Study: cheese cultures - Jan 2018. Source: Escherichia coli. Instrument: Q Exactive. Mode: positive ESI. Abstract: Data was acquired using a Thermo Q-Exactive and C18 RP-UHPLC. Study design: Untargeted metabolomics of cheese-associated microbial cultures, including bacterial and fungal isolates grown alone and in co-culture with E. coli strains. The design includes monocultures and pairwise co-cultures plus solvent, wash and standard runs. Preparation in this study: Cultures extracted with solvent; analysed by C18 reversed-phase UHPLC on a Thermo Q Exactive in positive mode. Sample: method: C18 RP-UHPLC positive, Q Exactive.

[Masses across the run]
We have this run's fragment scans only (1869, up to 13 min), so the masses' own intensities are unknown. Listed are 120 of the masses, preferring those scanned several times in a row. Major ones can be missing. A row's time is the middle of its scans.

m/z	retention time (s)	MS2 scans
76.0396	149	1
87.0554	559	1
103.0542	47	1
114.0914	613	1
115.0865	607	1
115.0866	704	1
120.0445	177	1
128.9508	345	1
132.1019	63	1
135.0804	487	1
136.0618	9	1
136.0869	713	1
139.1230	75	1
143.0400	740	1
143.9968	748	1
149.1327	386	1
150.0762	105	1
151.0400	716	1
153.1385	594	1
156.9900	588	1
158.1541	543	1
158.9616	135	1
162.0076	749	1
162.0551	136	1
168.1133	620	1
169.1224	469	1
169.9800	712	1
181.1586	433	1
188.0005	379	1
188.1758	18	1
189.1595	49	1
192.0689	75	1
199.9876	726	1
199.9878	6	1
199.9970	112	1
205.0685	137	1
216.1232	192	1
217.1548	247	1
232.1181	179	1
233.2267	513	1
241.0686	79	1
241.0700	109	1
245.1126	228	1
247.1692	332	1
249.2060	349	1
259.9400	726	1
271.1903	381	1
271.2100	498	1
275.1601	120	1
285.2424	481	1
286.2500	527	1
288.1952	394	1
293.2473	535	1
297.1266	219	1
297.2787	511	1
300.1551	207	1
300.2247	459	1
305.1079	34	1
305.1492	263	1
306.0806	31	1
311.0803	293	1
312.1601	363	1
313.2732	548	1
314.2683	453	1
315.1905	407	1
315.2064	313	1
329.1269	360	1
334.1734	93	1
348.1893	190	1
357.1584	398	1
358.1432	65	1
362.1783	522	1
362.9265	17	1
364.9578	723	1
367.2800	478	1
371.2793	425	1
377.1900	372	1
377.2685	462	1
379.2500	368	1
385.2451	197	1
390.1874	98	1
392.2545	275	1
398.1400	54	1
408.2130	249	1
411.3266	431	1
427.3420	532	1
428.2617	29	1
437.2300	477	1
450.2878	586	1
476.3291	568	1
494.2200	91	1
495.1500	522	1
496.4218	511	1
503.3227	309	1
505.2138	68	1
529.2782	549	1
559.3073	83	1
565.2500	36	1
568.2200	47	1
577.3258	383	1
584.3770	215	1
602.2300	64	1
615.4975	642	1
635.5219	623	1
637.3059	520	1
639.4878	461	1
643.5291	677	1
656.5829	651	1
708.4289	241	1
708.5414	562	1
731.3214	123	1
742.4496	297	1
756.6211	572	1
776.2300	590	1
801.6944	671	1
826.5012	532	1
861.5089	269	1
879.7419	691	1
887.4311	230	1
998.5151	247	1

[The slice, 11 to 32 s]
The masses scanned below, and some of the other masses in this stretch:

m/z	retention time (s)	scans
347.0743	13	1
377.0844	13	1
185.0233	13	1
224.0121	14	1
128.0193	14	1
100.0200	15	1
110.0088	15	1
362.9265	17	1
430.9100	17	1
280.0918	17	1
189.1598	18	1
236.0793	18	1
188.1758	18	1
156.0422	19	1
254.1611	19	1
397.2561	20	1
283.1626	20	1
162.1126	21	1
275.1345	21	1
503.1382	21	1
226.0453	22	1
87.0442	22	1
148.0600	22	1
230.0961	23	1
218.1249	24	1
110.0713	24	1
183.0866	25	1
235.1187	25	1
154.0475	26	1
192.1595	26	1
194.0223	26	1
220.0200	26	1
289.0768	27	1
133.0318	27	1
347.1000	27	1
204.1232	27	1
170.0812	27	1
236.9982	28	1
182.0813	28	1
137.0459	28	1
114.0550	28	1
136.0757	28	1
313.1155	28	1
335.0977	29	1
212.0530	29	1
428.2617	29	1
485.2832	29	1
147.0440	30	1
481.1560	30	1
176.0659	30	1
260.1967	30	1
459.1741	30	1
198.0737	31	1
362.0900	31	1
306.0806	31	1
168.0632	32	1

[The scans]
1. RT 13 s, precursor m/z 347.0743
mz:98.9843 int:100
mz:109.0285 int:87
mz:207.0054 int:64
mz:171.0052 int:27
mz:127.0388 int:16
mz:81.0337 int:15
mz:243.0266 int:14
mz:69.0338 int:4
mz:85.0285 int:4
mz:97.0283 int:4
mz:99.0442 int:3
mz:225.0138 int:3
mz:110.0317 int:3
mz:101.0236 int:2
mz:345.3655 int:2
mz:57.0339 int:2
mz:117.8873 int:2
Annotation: Ion C10H20O11P+, likely [M+H]+ of C10H19O11P; structure open. Class: Organooxygen compounds.
Peaks:
69.0338: C4H5O+
81.0337: C5H5O+
85.0285: C4H5O2+
98.9843: H4O4P+
109.0285: C6H5O2+
127.0388: C6H7O3+
171.0052: C3H8O6P+
243.0266: C6H12O8P+

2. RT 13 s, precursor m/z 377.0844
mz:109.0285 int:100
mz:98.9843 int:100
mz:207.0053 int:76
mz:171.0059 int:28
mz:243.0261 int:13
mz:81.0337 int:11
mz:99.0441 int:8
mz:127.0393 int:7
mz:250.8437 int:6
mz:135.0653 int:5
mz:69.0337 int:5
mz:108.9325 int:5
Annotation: Ion C11H22O12P+, likely [M+H]+ of C11H21O12P; structure open. Class: Organooxygen compounds.
Peaks:
69.0337: C4H5O+
81.0337: C5H5O+
98.9843: H4O4P+
99.0441: C5H7O2+
109.0285: C6H5O2+
127.0393: C6H7O3+
135.0653: C5H11O4+
171.0059: C3H8O6P+
207.0053: C6H8O6P+
243.0261: C6H12O8P+

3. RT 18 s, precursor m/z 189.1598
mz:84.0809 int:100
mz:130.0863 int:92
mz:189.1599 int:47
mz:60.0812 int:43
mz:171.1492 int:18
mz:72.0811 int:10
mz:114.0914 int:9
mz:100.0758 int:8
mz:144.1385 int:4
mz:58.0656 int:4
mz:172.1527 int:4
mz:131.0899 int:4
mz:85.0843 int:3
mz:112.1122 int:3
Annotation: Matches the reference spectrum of Nepsilon,nepsilon,nepsilon-trimethyllysine. Formula C9H20N2O2, ion [M+H]+, structure C[N+](C)(C)CCCCC(N)C(=O)[O-]. (Organic acids and derivatives > Carboxylic acids and derivatives).
Peaks:
60.0812: C3H10N+ protonated trimethylamine
84.0809: C5H10N+
130.0863: C6H12NO2+ (C3H9N lost)
144.1385: C8H18NO+ (CH3NO lost)
189.1599: C9H21N2O2+ (precursor)

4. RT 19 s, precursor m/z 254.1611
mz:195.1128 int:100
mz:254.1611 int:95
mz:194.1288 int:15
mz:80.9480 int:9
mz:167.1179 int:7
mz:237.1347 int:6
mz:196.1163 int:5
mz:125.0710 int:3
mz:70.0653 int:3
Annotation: Ion formula C11H20N5O2+; adduct and structure open. Class: Carboxylic acids and derivatives.
Peaks:
167.1179: C9H15N2O+ (C2H5N3O lost)
194.1288: C10H16N3O+ (CH4N2O lost)
195.1128: C10H15N2O2+ (CH5N3 lost)
237.1347: C11H17N4O2+ (NH3 lost)
254.1611: C11H20N5O2+ (precursor)

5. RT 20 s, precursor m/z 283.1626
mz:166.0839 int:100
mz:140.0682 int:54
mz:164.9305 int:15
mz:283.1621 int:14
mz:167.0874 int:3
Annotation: Best ion formula, uncertain: C12H24N2NaO4+. Another ion of the same compound would help confirm this.
Peaks:
140.0682: C5H11NNaO2+
166.0839: C7H13NNaO2+
283.1621: C12H24N2NaO4+ (precursor)

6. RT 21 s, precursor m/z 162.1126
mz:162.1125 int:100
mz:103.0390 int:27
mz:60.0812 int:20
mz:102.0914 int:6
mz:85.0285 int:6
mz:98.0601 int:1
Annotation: Ion formula C7H16NO3+; adduct and structure open.
Peaks:
60.0812: C3H10N+
85.0285: C4H5O2+
102.0914: C5H12NO+ (C2H4O2 lost)
103.0390: C4H7O3+ (C3H9N lost)
162.1125: C7H16NO3+ (precursor)

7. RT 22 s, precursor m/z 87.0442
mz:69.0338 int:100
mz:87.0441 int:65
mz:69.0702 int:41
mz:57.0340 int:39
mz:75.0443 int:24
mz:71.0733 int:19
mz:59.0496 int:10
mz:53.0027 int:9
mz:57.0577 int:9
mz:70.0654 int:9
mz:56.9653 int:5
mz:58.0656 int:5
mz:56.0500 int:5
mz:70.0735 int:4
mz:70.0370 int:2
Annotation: Ion C4H7O2+, likely [M+H]+ of C4H6O2; structure open.
Candidates for C4H6O2 [M+H]+, with the chance of each:
0.05 1,4-Butynediol, OCC#CCO
0.03 O=C1CCOC1
0.03 CC(=O)C(C)=O
0.89 other
Peaks:
53.0027: C3HO+
57.0340: C3H5O+ (CH2O lost)
59.0496: C3H7O+ (CO lost)
69.0338: C4H5O+ (H2O lost)
87.0441: C4H7O2+ (precursor)

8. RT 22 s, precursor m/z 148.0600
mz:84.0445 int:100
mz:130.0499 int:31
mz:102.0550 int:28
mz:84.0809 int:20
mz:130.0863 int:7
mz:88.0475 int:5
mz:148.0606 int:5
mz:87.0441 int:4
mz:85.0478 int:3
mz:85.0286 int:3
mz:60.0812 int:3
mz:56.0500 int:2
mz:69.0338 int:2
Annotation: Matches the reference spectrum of glutamic acid. Formula C5H9NO4, ion [M+H]+, structure NC(CCC(=O)O)C(=O)O. (Carboxylic acids and derivatives).
Peaks:
56.0500: C3H6N+ (C2H4O4 lost)
84.0445: C4H6NO+ (CH2O2 + H2O lost)
85.0286: C4H5O2+ (CH5NO2 lost)
102.0550: C4H8NO2+ (CH2O2 lost)
130.0499: C5H8NO3+ (H2O lost)
148.0606: C5H10NO4+ (precursor)

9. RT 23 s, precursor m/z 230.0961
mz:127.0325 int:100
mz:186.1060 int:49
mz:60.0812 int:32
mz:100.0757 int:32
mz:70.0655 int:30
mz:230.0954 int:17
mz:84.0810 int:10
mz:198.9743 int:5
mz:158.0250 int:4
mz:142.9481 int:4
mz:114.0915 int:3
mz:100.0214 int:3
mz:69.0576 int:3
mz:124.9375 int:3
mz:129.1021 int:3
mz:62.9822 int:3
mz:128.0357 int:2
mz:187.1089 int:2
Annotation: Tentative: Ergothioneine (C9H15N3O2S, [M+H]+), C[N+](C)(C)C(Cc1c[nH]c(=S)[nH]1)C(=O)[O-], or a close isomer. Class: Carboxylic acids and derivatives.
Peaks:
60.0812: C3H10N+
100.0214: C4H6NS+
127.0325: C5H7N2S+
186.1060: C8H16N3S+ (CO2 lost)
230.0954: C9H16N3O2S+ (precursor)

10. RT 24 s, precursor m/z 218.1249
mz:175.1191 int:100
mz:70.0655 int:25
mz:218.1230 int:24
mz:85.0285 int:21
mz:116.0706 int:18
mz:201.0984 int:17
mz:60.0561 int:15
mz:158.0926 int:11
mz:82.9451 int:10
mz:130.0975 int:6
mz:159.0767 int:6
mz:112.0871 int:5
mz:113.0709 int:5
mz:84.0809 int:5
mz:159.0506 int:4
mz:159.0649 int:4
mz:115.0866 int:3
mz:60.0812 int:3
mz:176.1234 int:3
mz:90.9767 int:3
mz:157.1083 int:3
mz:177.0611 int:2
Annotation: Ion C7H16N5O3+, likely [M+H]+ of C7H15N5O3; structure open. Class: Carboxylic acids and derivatives.
Candidates for C7H15N5O3 [M+H]+, with the chance of each:
0.49 NC(=O)NC(CCCN=C(N)N)C(=O)O
0.51 other
Peaks:
70.0655: C4H8N+
84.0809: C5H10N+
85.0285: C4H5O2+
112.0871: C5H10N3+
113.0709: C5H9N2O+
116.0706: C5H10NO2+
130.0975: C5H12N3O+ (C2H4N2O2 lost)
158.0926: C6H12N3O2+ (CH4N2O lost)
159.0506: C4H7N4O3+ (C3H9N lost)
159.0767: C6H11N2O3+ (CH5N3 lost)
175.1191: C6H15N4O2+ (HNCO lost)
201.0984: C7H13N4O3+ (NH3 lost)
218.1230: C7H16N5O3+ (precursor)

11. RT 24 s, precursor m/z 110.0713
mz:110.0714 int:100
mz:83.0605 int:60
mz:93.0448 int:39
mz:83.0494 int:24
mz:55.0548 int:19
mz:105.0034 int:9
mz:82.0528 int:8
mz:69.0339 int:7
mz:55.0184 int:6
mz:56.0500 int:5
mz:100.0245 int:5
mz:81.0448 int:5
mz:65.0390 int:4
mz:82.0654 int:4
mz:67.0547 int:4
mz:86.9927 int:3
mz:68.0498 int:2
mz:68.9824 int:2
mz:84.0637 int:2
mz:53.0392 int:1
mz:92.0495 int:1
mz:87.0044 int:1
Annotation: Ion formula C5H8N3+; adduct and structure open. Possibly formed in the source.
Peaks:
55.0548: C4H7+ (CHN3 lost)
56.0500: C3H6N+ (C2H2N2 lost)
81.0448: C4H5N2+ (CH3N lost)
83.0605: C4H7N2+ (HCN lost)
93.0448: C5H5N2+ (NH3 lost)
110.0714: C5H8N3+ (precursor)

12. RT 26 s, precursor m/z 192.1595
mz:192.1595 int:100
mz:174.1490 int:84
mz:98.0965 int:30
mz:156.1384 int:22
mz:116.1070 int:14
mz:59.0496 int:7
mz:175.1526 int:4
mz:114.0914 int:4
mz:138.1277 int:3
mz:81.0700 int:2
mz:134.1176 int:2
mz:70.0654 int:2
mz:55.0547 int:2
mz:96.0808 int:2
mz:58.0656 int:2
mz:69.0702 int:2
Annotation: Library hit: Triisopropanolamine; C9H21NO3; [M+H]+; OC(C)CN(CC(C)O)CC(C)O.
Peaks:
59.0496: C3H7O+
81.0700: C6H9+
96.0808: C6H10N+
98.0965: C6H12N+
114.0914: C6H12NO+
116.1070: C6H14NO+ (C3H8O2 lost)
138.1277: C9H16N+ (3 H2O lost)
156.1384: C9H18NO+ (2 H2O lost)
174.1490: C9H20NO2+ (H2O lost)
192.1595: C9H22NO3+ (precursor)

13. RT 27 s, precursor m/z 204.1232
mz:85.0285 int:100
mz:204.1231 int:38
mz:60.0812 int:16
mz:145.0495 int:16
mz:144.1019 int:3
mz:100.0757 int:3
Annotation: Ion formula C9H18NO4+; adduct and structure open. Class: Carboxylic acids and derivatives.
Peaks:
60.0812: C3H10N+
85.0285: C4H5O2+
145.0495: C6H9O4+ (C3H9N lost)
204.1231: C9H18NO4+ (precursor)

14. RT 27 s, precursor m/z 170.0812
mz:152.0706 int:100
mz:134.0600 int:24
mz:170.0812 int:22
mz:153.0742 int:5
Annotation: [M+H]+ of C8H11NO3, probably pyridoxine, Cc1ncc(CO)c(CO)c1O. Class: Pyridines and derivatives.
Candidates for C8H11NO3 [M+H]+, with the chance of each:
0.80 pyridoxine, Cc1ncc(CO)c(CO)c1O
0.20 other
Peaks:
134.0600: C8H8NO+ (2 H2O lost)
152.0706: C8H10NO2+ (H2O lost)
170.0812: C8H12NO3+ (precursor)

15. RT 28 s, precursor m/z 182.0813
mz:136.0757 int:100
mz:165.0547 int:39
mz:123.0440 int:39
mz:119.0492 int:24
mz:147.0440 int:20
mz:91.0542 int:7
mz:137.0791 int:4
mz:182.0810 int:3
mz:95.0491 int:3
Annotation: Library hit: Tyrosine; C9H11NO3; [M+H]+; NC(Cc1ccc(O)cc1)C(=O)O. (Organic acids and derivatives / Carboxylic acids and derivatives).
Peaks:
91.0542: C7H7+ (C2H5NO3 lost)
95.0491: C6H7O+ (C3H5NO2 lost)
119.0492: C8H7O+ (CH5NO2 lost)
123.0440: C7H7O2+ (C2H5NO lost)
136.0757: C8H10NO+ (CH2O2 lost)
147.0440: C9H7O2+ (H2O + NH3 lost)
165.0547: C9H9O3+ (NH3 lost)
182.0810: C9H12NO3+ (precursor)

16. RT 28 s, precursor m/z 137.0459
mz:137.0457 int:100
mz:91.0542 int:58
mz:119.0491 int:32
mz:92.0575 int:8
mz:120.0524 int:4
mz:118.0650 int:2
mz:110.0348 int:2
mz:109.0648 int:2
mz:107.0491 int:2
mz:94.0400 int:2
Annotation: Ion formula C5H5N4O+; adduct and structure open.

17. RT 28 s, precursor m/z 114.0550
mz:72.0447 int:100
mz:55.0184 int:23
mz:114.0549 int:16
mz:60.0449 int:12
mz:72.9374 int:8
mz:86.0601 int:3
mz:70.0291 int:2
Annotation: Ion formula C5H8NO2+; adduct and structure open. Possibly formed in the source.
Peaks:
55.0184: C3H3O+ (C2H5NO lost)
60.0449: C2H6NO+ (C3H2O lost)
72.0447: C3H6NO+ (C2H2O lost)
114.0549: C5H8NO2+ (precursor)

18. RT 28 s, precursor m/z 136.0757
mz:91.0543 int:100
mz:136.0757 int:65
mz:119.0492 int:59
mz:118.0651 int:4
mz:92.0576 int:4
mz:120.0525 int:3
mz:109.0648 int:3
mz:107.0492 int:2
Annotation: Ion formula C8H10NO+; adduct and structure open. Possibly formed in the source.
Peaks:
91.0543: C7H7+ (CH3NO lost)
118.0651: C8H8N+ (H2O lost)
119.0492: C8H7O+ (NH3 lost)
136.0757: C8H10NO+ (precursor)

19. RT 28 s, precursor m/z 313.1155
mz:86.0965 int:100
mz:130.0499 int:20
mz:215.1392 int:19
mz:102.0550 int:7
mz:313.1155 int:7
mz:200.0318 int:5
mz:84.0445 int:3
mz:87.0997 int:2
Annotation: Ion C10H22N2O7P+, likely [M+H]+ of C10H21N2O7P; structure open. Class: Carboxylic acids and derivatives. Another ion of the same compound would help confirm this.
Peaks:
86.0965: C5H12N+
102.0550: C4H8NO2+
130.0499: C5H8NO3+
200.0318: C4H11NO6P+
215.1392: C10H19N2O3+ (H3PO4 lost)
313.1155: C10H22N2O7P+ (precursor)

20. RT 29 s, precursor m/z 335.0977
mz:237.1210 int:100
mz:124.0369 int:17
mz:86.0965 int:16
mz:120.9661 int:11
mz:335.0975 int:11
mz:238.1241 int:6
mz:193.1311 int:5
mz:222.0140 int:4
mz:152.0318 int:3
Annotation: Elutes with scan 19, and together they fit one molecule, C10H21N2O7P, as [M+H]+ there and [M+Na]+ here. So this ion is probably C10H21N2NaO7P+.
Candidates for C10H21N2O7P [M+Na]+, with the chance of each:
0.12 CCC(C)C(N)C(=O)NC(C(=O)O)C(C)OP(=O)(O)O (in silico)
0.07 CC(C)CC(N)C(=O)NC(C(=O)O)C(C)OP(=O)(O)O (in silico)
0.81 other
Peaks:
86.0965: C5H12N+
124.0369: C4H7NNaO2+
193.1311: C9H18N2NaO+
222.0140: C4H10NNaO6P+
237.1210: C10H18N2NaO3+ (H3PO4 lost)
335.0975: C10H21N2NaO7P+ (precursor)

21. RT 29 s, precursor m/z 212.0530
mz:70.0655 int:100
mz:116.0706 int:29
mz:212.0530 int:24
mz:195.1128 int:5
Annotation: [M+Na]+ of C7H11NO5, probably N-acetyl-dl-glutamic acid, CC(=O)NC(CCC(=O)O)C(=O)O. Class: Carboxylic acids and derivatives. Another ion of the same compound would help confirm this.
Peaks:
70.0655: C4H8N+
116.0706: C5H10NO2+ (C2HNaO3 lost)
212.0530: C7H11NNaO5+ (precursor)

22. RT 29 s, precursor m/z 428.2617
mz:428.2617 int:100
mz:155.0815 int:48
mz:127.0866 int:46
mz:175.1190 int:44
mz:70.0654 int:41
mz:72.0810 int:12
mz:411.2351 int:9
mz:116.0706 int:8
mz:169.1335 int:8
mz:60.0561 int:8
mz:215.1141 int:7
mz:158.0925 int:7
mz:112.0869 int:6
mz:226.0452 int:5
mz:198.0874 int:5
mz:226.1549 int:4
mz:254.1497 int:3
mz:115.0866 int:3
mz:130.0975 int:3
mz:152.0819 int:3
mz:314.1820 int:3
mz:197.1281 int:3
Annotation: Ion C18H34N7O5+, likely [M+H]+ of C18H33N7O5; structure open. Class: Polypeptides.
Peaks:
70.0654: C4H8N+
72.0810: C4H10N+
112.0869: C5H10N3+
115.0866: C5H11N2O+
116.0706: C5H10NO2+
127.0866: C6H11N2O+
130.0975: C5H12N3O+
152.0819: C7H10N3O+
155.0815: C7H11N2O2+
158.0925: C6H12N3O2+
169.1335: C9H17N2O+
175.1190: C6H15N4O2+
197.1281: C10H17N2O2+
198.0874: C8H12N3O3+
215.1141: C8H15N4O3+
226.0452: C8H8N3O5+
226.1549: C11H20N3O2+
254.1497: C12H20N3O3+
314.1820: C13H24N5O4+
411.2351: C18H31N6O5+ (NH3 lost)
428.2617: C18H34N7O5+ (precursor)

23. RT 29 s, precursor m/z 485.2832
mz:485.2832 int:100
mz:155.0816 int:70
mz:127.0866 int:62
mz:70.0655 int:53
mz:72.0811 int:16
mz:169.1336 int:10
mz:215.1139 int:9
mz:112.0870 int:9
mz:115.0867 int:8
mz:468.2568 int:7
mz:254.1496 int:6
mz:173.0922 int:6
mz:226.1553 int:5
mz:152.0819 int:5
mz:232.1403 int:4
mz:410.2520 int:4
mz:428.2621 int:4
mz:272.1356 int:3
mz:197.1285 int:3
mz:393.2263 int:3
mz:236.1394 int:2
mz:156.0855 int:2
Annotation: Ion C20H37N8O6+, likely [M+H]+ of C20H36N8O6; structure open. Class: Polypeptides.
Candidates for C20H36N8O6 [M+H]+, with the chance of each:
0.16 CC(C)C(NC(=O)C1CCCN1C(=O)CN)C(=O)NC(CCCNC(=N)N)C(=O)NCC(=O)O (in silico)
0.84 other
Peaks:
70.0655: C4H8N+
72.0811: C4H10N+
112.0870: C5H10N3+
115.0867: C5H11N2O+
127.0866: C6H11N2O+
152.0819: C7H10N3O+
155.0816: C7H11N2O2+
169.1336: C9H17N2O+
173.0922: C7H13N2O3+
197.1285: C10H17N2O2+
215.1139: C8H15N4O3+
226.1553: C11H20N3O2+
232.1403: C8H18N5O3+
254.1496: C12H20N3O3+
272.1356: C10H18N5O4+
410.2520: C18H32N7O4+ (C2H5NO2 lost)
428.2621: C18H34N7O5+ (C2H3NO lost)
468.2568: C20H34N7O6+ (NH3 lost)
485.2832: C20H37N8O6+ (precursor)

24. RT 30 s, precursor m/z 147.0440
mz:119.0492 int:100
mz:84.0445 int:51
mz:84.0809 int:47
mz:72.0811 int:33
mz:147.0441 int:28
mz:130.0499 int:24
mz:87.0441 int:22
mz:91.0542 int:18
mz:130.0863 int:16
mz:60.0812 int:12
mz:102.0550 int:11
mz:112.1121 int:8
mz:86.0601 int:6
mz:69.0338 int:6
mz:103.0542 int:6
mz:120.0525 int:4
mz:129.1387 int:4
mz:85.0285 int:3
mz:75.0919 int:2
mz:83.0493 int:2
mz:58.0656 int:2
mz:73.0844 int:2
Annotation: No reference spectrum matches. No formula scored well. Mass differences fit CO to 119.0492. By mass alone: 103.0542 C8H7+, 91.0542 C7H7+, 86.0601 C4H8NO+, 84.0809 C5H10N+, 84.0445 C4H6NO+, 72.0811 C4H10N+, 69.0338 C4H5O+. Often a marker: 91.0542 (benzyl or tropylium), 84.0809 (lysine or pipecolate immonium), 84.0445 (glutamate or glutamine fragment); isomers are possible.

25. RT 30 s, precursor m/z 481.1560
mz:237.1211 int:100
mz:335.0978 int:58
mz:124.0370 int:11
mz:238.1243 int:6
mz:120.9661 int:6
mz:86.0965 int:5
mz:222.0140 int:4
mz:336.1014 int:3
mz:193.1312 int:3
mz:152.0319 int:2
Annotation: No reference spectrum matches. No formula scored well. Mass differences fit C6H10O4 to 335.0978. By mass alone: 86.0965 C5H12N+.

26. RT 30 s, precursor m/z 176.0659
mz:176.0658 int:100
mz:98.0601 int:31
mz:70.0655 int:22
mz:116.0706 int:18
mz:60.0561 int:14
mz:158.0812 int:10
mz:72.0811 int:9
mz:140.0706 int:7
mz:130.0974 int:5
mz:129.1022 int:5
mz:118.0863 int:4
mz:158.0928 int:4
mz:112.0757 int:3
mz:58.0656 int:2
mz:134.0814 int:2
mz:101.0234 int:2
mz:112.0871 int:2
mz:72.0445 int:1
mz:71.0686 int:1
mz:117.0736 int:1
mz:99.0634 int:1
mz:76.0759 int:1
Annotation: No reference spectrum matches. Candidate ion formulas, none certain: C5H10N3O4+ 0.11. By mass alone: 101.0234 C4H5O3+, 98.0601 C5H8NO+.

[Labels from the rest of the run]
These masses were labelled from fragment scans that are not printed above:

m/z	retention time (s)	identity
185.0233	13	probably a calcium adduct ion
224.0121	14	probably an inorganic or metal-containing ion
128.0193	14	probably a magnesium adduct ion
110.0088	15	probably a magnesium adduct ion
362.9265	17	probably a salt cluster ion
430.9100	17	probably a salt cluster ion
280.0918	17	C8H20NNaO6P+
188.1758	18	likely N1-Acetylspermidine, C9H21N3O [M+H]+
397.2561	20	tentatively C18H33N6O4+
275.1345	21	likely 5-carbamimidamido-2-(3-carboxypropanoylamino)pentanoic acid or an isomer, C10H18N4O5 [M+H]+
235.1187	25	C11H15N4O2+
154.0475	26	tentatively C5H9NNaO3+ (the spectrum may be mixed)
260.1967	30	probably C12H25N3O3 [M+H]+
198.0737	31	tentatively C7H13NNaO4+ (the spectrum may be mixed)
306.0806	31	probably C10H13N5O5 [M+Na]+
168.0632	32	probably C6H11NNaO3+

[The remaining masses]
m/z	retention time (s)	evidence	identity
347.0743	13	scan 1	probably C10H19O11P [M+H]+
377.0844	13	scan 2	probably C11H21O12P [M+H]+
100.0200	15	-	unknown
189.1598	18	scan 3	putatively Nepsilon,nepsilon,nepsilon-trimethyllysine, C9H20N2O2 [M+H]+
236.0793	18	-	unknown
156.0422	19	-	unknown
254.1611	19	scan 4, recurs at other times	C11H20N5O2+ (perhaps background, or a peak's tail)
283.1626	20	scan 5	tentatively C12H24N2NaO4+
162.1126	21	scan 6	C7H16NO3+
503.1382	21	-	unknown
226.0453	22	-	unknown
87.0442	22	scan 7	probably C4H6O2 [M+H]+
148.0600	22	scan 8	putatively glutamic acid, C5H9NO4 [M+H]+
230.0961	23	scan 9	tentatively Ergothioneine or an isomer, C9H15N3O2S [M+H]+
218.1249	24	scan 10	probably C7H15N5O3 [M+H]+
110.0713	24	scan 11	C5H8N3+
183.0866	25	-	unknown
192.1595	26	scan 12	putatively Triisopropanolamine, C9H21NO3 [M+H]+, usually a lab contaminant
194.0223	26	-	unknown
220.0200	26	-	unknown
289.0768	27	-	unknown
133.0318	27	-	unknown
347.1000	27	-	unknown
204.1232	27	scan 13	C9H18NO4+
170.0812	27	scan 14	likely pyridoxine, C8H11NO3 [M+H]+
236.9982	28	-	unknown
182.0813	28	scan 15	putatively Tyrosine, C9H11NO3 [M+H]+
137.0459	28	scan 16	probably C5H5N4O+
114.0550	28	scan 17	C5H8NO2+
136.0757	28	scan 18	C8H10NO+
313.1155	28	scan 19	probably C10H21N2O7P [M+H]+
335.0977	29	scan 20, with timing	probably [M+Na]+ of the molecule that gives 313.1155 (C10H21N2O7P)
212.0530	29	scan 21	likely N-acetyl-dl-glutamic acid, C7H11NO5 [M+Na]+
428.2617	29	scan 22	probably C18H33N7O5 [M+H]+
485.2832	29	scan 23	probably C20H36N8O6 [M+H]+
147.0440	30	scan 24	unknown
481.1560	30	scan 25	unknown
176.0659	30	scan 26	unknown
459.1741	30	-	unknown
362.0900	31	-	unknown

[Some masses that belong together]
- At 28 s, 2 masses probably come from one molecule, C10H21N2O7P: 313.1155 [M+H]+ and 335.0977 [M+Na]+.